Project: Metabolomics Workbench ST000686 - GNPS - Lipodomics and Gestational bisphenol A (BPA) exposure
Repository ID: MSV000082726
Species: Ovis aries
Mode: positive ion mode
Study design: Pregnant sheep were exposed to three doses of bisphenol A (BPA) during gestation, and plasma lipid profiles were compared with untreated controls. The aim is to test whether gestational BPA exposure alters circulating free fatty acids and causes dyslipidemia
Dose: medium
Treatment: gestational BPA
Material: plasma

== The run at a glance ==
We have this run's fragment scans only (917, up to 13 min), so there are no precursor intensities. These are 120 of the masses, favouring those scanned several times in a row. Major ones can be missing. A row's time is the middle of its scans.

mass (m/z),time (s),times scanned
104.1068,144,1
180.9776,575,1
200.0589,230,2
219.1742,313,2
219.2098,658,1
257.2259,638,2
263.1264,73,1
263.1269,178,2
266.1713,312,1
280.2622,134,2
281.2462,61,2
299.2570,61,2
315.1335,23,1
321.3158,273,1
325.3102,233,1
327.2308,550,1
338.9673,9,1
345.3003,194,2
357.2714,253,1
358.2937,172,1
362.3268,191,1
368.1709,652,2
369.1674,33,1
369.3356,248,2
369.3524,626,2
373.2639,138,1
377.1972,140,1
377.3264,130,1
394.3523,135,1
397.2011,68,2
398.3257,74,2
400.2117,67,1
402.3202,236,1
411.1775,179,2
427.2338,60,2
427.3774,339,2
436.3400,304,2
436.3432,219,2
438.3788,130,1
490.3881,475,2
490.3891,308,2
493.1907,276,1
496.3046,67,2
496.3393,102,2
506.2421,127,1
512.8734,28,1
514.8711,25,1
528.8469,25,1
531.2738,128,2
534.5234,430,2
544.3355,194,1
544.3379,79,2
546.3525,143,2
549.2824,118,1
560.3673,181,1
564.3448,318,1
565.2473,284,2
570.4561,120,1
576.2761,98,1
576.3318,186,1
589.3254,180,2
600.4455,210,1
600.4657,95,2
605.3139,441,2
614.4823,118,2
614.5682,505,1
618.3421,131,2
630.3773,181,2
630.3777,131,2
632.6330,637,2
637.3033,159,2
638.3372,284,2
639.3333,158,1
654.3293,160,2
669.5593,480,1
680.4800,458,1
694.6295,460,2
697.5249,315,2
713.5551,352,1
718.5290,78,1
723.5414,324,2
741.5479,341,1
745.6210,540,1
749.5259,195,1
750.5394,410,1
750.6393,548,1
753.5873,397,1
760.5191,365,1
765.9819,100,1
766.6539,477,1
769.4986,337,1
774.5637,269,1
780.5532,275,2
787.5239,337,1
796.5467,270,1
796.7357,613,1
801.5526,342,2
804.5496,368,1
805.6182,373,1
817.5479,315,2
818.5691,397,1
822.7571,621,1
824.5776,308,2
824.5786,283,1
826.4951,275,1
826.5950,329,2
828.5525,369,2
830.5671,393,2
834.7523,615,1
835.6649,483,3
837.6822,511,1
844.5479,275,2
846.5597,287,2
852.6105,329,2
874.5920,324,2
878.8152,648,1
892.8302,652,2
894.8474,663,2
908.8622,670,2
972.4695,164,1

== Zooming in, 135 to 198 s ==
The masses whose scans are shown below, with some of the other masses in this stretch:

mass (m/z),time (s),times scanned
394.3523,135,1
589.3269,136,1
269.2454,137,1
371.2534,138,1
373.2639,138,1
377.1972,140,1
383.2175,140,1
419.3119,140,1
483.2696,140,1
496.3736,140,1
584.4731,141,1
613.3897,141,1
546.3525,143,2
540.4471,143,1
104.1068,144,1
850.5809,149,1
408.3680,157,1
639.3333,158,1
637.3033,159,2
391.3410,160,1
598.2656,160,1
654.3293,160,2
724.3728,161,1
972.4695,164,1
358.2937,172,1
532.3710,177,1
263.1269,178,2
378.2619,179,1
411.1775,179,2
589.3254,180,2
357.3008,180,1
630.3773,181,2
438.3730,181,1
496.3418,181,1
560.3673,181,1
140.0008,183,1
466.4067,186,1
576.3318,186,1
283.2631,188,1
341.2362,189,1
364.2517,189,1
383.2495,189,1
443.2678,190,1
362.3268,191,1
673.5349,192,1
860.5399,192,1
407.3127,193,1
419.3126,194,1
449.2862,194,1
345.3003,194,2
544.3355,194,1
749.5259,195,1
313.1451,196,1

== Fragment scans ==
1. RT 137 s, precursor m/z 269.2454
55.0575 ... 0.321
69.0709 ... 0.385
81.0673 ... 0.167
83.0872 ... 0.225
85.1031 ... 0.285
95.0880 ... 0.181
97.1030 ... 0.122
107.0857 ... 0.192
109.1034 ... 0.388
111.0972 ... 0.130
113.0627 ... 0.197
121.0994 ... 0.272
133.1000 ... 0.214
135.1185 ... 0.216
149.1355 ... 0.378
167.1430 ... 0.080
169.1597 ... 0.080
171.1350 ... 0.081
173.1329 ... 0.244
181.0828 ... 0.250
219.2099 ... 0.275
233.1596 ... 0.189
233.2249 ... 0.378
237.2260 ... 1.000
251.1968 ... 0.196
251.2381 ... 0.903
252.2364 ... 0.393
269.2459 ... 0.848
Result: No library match. No confident formula. Precursor loses 2 H2O to 233.2249.

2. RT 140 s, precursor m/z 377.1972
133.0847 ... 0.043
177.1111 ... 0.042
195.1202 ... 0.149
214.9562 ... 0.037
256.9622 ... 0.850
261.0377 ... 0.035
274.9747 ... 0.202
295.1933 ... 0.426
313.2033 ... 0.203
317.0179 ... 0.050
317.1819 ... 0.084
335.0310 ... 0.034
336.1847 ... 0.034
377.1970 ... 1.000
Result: Ion formula probably C16H34NaO6S+. This spectrum alone may not be enough to confirm it.

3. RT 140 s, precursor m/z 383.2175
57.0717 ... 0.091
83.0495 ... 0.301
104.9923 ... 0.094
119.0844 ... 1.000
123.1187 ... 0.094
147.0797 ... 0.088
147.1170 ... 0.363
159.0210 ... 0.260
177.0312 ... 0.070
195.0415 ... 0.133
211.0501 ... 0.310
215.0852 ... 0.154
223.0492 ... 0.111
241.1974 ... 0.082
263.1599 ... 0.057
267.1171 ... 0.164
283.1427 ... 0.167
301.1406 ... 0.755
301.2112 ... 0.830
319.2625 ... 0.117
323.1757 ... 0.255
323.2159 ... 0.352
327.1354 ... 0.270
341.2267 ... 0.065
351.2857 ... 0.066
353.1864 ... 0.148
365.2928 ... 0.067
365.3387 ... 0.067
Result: Ion formula probably C22H32NaO4+. Another ion of the same compound would help confirm this. (p = 0.52).
Fragment ions:
- 83.0495: C5H7O+
- 119.0844: C9H11+
- 147.0797: C10H11O+
- 147.1170: C11H15+
- 195.0415: C11H8NaO2+
- 263.1599: C14H24NaO3+
- 301.2112: C18H30NaO2+ loss of C4H2O2

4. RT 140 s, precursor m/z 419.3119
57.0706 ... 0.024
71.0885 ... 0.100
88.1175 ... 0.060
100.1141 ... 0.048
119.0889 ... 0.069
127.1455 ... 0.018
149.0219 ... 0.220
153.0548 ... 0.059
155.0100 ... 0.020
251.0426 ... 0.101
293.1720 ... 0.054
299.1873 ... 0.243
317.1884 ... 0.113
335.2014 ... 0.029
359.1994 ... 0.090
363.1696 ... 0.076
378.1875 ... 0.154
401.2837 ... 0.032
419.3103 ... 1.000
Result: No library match. No confident formula. Low-mass fragments fit 153.0548 C8H9O3+, 57.0706 C4H9+.

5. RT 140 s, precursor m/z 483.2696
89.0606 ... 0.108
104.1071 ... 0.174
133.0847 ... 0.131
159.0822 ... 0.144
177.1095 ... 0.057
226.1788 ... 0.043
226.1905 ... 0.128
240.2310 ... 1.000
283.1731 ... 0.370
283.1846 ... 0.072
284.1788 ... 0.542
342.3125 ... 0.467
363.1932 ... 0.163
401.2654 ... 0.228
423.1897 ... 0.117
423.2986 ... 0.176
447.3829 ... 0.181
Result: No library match. No confident formula. Low-mass fragments fit 104.1071 C5H14NO+, 89.0606 C4H9O2+.

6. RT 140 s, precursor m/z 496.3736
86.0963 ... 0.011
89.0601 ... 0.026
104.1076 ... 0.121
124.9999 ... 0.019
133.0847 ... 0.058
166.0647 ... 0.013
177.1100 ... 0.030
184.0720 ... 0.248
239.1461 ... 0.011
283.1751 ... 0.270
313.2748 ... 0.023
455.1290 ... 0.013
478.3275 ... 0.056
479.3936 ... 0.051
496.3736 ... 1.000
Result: Ion formula probably C25H55NO6P+. (p = 0.59). Likely class: Glycerophospholipids.
Fragment ions:
- 86.0963: C5H12N+
- 104.1076: C5H14NO+
- 124.9999: C2H6O4P+
- 184.0720: C5H15NO4P+
- 313.2748: C19H37O3+
- 496.3736: C25H55NO6P+ (precursor)

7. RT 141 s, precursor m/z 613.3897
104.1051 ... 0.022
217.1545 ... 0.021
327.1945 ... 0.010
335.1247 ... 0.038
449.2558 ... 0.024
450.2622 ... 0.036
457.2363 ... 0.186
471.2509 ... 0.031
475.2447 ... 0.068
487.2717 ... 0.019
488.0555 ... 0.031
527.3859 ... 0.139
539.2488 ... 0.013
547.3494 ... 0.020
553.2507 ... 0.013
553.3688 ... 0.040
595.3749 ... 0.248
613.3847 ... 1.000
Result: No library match. No confident formula. Precursor loses C2H4O2 to 553.3688, C3H2O3 to 527.3859.

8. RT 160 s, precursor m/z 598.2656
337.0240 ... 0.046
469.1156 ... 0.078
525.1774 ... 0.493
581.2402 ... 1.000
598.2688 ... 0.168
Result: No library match. No confident formula. Precursor loses NH3 to 581.2402.

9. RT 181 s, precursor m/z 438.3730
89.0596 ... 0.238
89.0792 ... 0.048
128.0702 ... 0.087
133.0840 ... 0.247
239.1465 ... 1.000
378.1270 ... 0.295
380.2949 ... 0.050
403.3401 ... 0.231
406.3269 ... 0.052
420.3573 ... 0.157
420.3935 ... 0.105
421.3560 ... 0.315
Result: Ion formula probably C30H48NO+.

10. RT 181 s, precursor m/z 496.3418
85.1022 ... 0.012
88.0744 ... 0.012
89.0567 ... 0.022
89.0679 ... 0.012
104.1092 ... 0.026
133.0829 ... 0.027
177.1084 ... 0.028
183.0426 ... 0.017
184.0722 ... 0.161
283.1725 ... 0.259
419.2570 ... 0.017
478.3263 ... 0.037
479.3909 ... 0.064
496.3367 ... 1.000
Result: Ion formula probably C24H51NO7P+. May be an in-source fragment.

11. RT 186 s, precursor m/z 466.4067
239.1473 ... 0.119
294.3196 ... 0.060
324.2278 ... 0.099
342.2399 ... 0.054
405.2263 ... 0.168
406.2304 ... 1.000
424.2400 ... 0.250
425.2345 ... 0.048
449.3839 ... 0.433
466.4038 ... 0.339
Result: Ion formula probably C25H56NO6+.

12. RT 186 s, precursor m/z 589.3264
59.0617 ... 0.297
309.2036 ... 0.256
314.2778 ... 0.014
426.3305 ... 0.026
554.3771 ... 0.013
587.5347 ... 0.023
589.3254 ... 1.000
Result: Ion formula probably C35H45N2O6+. Another ion of the same compound would help confirm this.

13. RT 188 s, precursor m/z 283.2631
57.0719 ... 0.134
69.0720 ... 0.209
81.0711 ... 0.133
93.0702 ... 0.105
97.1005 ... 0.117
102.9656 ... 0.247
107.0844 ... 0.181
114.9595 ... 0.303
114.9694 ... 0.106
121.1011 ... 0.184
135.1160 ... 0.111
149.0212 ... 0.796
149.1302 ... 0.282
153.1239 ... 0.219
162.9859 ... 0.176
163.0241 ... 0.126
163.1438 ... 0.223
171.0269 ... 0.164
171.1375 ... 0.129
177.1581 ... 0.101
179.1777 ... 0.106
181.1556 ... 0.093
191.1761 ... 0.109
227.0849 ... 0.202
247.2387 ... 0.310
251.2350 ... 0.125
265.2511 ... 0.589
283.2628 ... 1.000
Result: Ion formula C18H35O2+; adduct and structure open.

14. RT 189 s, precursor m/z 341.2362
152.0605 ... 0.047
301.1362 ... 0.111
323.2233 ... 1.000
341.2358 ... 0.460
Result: Probably not a sample metabolite as such: calcium adduct ion, CaC18H37O3+. (p = 0.53)

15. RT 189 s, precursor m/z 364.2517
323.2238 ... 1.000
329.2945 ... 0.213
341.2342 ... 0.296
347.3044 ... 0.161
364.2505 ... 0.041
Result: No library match. Formula candidates: C18H38NO4S+, score 0.22.

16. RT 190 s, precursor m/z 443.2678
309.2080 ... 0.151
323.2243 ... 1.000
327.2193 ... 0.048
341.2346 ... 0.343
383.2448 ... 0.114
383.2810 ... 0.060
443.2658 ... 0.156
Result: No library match. Formula candidates: C20H45O6P2+, score 0.13. Precursor loses C2H4O2 to 383.2448.

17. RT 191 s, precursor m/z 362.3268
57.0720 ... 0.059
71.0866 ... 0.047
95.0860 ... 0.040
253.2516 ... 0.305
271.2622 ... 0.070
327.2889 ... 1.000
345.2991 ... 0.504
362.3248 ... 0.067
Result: Likely the lipid MG 17:0 (C20H40O4, [M+NH4]+). (p = 0.83).
Fragment ions:
- 95.0860: C7H11+
- 253.2516: C17H33O+
- 271.2622: C17H35O2+ loss of C3H9NO2
- 327.2889: C20H39O3+ loss of H2O + NH3
- 345.2991: C20H41O4+ loss of NH3
- 362.3248: C20H44NO4+ (precursor)

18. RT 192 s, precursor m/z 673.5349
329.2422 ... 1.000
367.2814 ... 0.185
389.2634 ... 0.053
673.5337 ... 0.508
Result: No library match. Formula candidates: C37H73N2O8+, score 0.19.

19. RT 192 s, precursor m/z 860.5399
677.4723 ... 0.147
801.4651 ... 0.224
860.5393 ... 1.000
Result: Likely the lipid PC 38:6;O2 (C46H80NO10P, [M+Na]+). (p = 0.73).
Fragment ions:
- 801.4651: C43H71NaO10P+ loss of C3H9N
- 860.5393: C46H80NNaO10P+ (precursor)

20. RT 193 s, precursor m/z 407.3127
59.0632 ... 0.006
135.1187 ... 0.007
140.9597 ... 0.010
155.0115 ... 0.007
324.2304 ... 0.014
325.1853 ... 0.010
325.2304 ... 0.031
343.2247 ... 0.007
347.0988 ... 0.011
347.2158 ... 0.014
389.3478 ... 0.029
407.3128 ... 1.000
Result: Ion formula probably C23H44NaO4+. Another ion of the same compound would help confirm this.

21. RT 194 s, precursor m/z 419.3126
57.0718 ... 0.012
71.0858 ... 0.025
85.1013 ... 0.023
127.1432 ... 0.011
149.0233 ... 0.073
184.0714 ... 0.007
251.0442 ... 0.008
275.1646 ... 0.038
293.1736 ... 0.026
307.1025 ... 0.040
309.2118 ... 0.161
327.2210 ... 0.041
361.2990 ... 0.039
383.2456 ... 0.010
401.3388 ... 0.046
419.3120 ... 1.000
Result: Ion formula probably C26H43O4+. This spectrum alone may not be enough to confirm it.

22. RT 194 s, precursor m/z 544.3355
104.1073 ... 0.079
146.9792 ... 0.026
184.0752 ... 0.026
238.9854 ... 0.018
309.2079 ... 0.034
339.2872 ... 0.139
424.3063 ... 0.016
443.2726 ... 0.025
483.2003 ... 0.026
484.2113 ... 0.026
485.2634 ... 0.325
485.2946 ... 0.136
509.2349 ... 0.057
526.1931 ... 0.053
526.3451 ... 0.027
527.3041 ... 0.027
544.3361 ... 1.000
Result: C26H52NNaO7P+; most likely C26H52NO7P as [M+Na]+. No structure assigned. (p = 0.73). Likely class: Glycerophospholipids.
Fragment ions:
- 104.1073: C5H14NO+
- 184.0752: C12H10NO+
- 485.2634: C23H43NaO7P+ loss of C3H9N
- 544.3361: C26H52NNaO7P+ (precursor)

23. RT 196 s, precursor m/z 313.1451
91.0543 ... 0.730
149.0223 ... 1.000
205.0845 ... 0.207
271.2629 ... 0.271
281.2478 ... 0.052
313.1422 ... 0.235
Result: [M+H]+ of C19H20O4; probably Benzyl butyl phthalate, CCCCOC(=O)c1ccccc1C(=O)OCc1ccccc1 or a near isomer. (p = 0.80). Likely class: Benzene and substituted derivatives.
Ranked candidates for C19H20O4 [M+H]+:
- Benzyl butyl phthalate, CCCCOC(=O)c1ccccc1C(=O)OCc1ccccc1: 48%
- none of these: 52%
Fragment ions:
- 91.0543: C7H7+
- 149.0223: C8H5O3+
- 205.0845: C12H13O3+
- 313.1422: C19H21O4+ (precursor)

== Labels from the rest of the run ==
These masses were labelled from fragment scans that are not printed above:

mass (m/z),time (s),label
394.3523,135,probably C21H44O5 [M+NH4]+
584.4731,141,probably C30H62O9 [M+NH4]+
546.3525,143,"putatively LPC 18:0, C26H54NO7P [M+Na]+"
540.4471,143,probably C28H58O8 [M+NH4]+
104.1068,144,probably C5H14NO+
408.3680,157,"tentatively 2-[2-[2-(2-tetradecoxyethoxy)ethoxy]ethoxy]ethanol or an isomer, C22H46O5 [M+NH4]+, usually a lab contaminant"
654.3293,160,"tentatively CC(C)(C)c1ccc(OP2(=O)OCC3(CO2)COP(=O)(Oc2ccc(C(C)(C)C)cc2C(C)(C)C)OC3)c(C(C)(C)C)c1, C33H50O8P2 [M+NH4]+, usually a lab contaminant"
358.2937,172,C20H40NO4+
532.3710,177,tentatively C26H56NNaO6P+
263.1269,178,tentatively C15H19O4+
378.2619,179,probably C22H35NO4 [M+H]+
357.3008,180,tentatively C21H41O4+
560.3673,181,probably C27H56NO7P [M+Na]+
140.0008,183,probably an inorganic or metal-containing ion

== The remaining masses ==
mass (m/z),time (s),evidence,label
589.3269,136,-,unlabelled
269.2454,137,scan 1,unlabelled
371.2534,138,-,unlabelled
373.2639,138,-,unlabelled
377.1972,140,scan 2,tentatively C16H34NaO6S+
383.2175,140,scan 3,tentatively C22H32NaO4+
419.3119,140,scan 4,unlabelled
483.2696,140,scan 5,unlabelled
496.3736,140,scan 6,tentatively C25H55NO6P+
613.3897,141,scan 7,unlabelled
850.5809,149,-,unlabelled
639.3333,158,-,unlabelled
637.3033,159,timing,"probably [M+H]+ of the molecule that gives 654.3293 (C33H50O8P2), usually a lab contaminant"
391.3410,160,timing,"probably [M+H]+ of the molecule that gives 408.3680 (C22H46O5), usually a lab contaminant"
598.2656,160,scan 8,unlabelled
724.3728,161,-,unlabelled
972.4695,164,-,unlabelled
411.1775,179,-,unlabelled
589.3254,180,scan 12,tentatively C35H45N2O6+
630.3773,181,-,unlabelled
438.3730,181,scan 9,tentatively C30H48NO+
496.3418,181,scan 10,tentatively C24H51NO7P+
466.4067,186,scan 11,tentatively C25H56NO6+
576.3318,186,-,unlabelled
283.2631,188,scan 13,probably C18H35O2+
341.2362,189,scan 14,probably a calcium adduct ion
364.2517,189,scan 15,unlabelled
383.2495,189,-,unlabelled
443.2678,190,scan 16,unlabelled
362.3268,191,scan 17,"likely MG 17:0, C20H40O4 [M+NH4]+"
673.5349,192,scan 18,unlabelled
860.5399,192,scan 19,"likely PC 38:6;O2, C46H80NO10P [M+Na]+"
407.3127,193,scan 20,tentatively C23H44NaO4+
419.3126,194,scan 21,tentatively C26H43O4+
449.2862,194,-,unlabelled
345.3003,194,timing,probably [M+H]+ of the molecule that gives 362.3268 (likely MG 17:0)
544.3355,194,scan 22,probably C26H52NO7P [M+Na]+
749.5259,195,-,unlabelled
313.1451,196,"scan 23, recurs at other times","likely Benzyl butyl phthalate or an isomer, C19H20O4 [M+H]+, usually a lab contaminant (perhaps background, or a peak's tail)"

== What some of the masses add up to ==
- At 157 s, 2 masses probably come from one molecule, tentatively 2-[2-[2-(2-tetradecoxyethoxy)ethoxy]ethoxy]ethanol or an isomer (C22H46O5), usually a lab contaminant: 408.3680 [M+NH4]+ and 391.3410 [M+H]+.
- At 160 s, 2 masses probably come from one molecule, tentatively CC(C)(C)c1ccc(OP2(=O)OCC3(CO2)COP(=O)(Oc2ccc(C(C)(C)C)cc2C(C)(C)C)OC3)c(C(C)(C)C)c1 (C33H50O8P2), usually a lab contaminant: 654.3293 [M+NH4]+ and 637.3033 [M+H]+.
- At 191 s, 2 masses probably come from one molecule, likely MG 17:0 (C20H40O4): 362.3268 [M+NH4]+ and 345.3003 [M+H]+.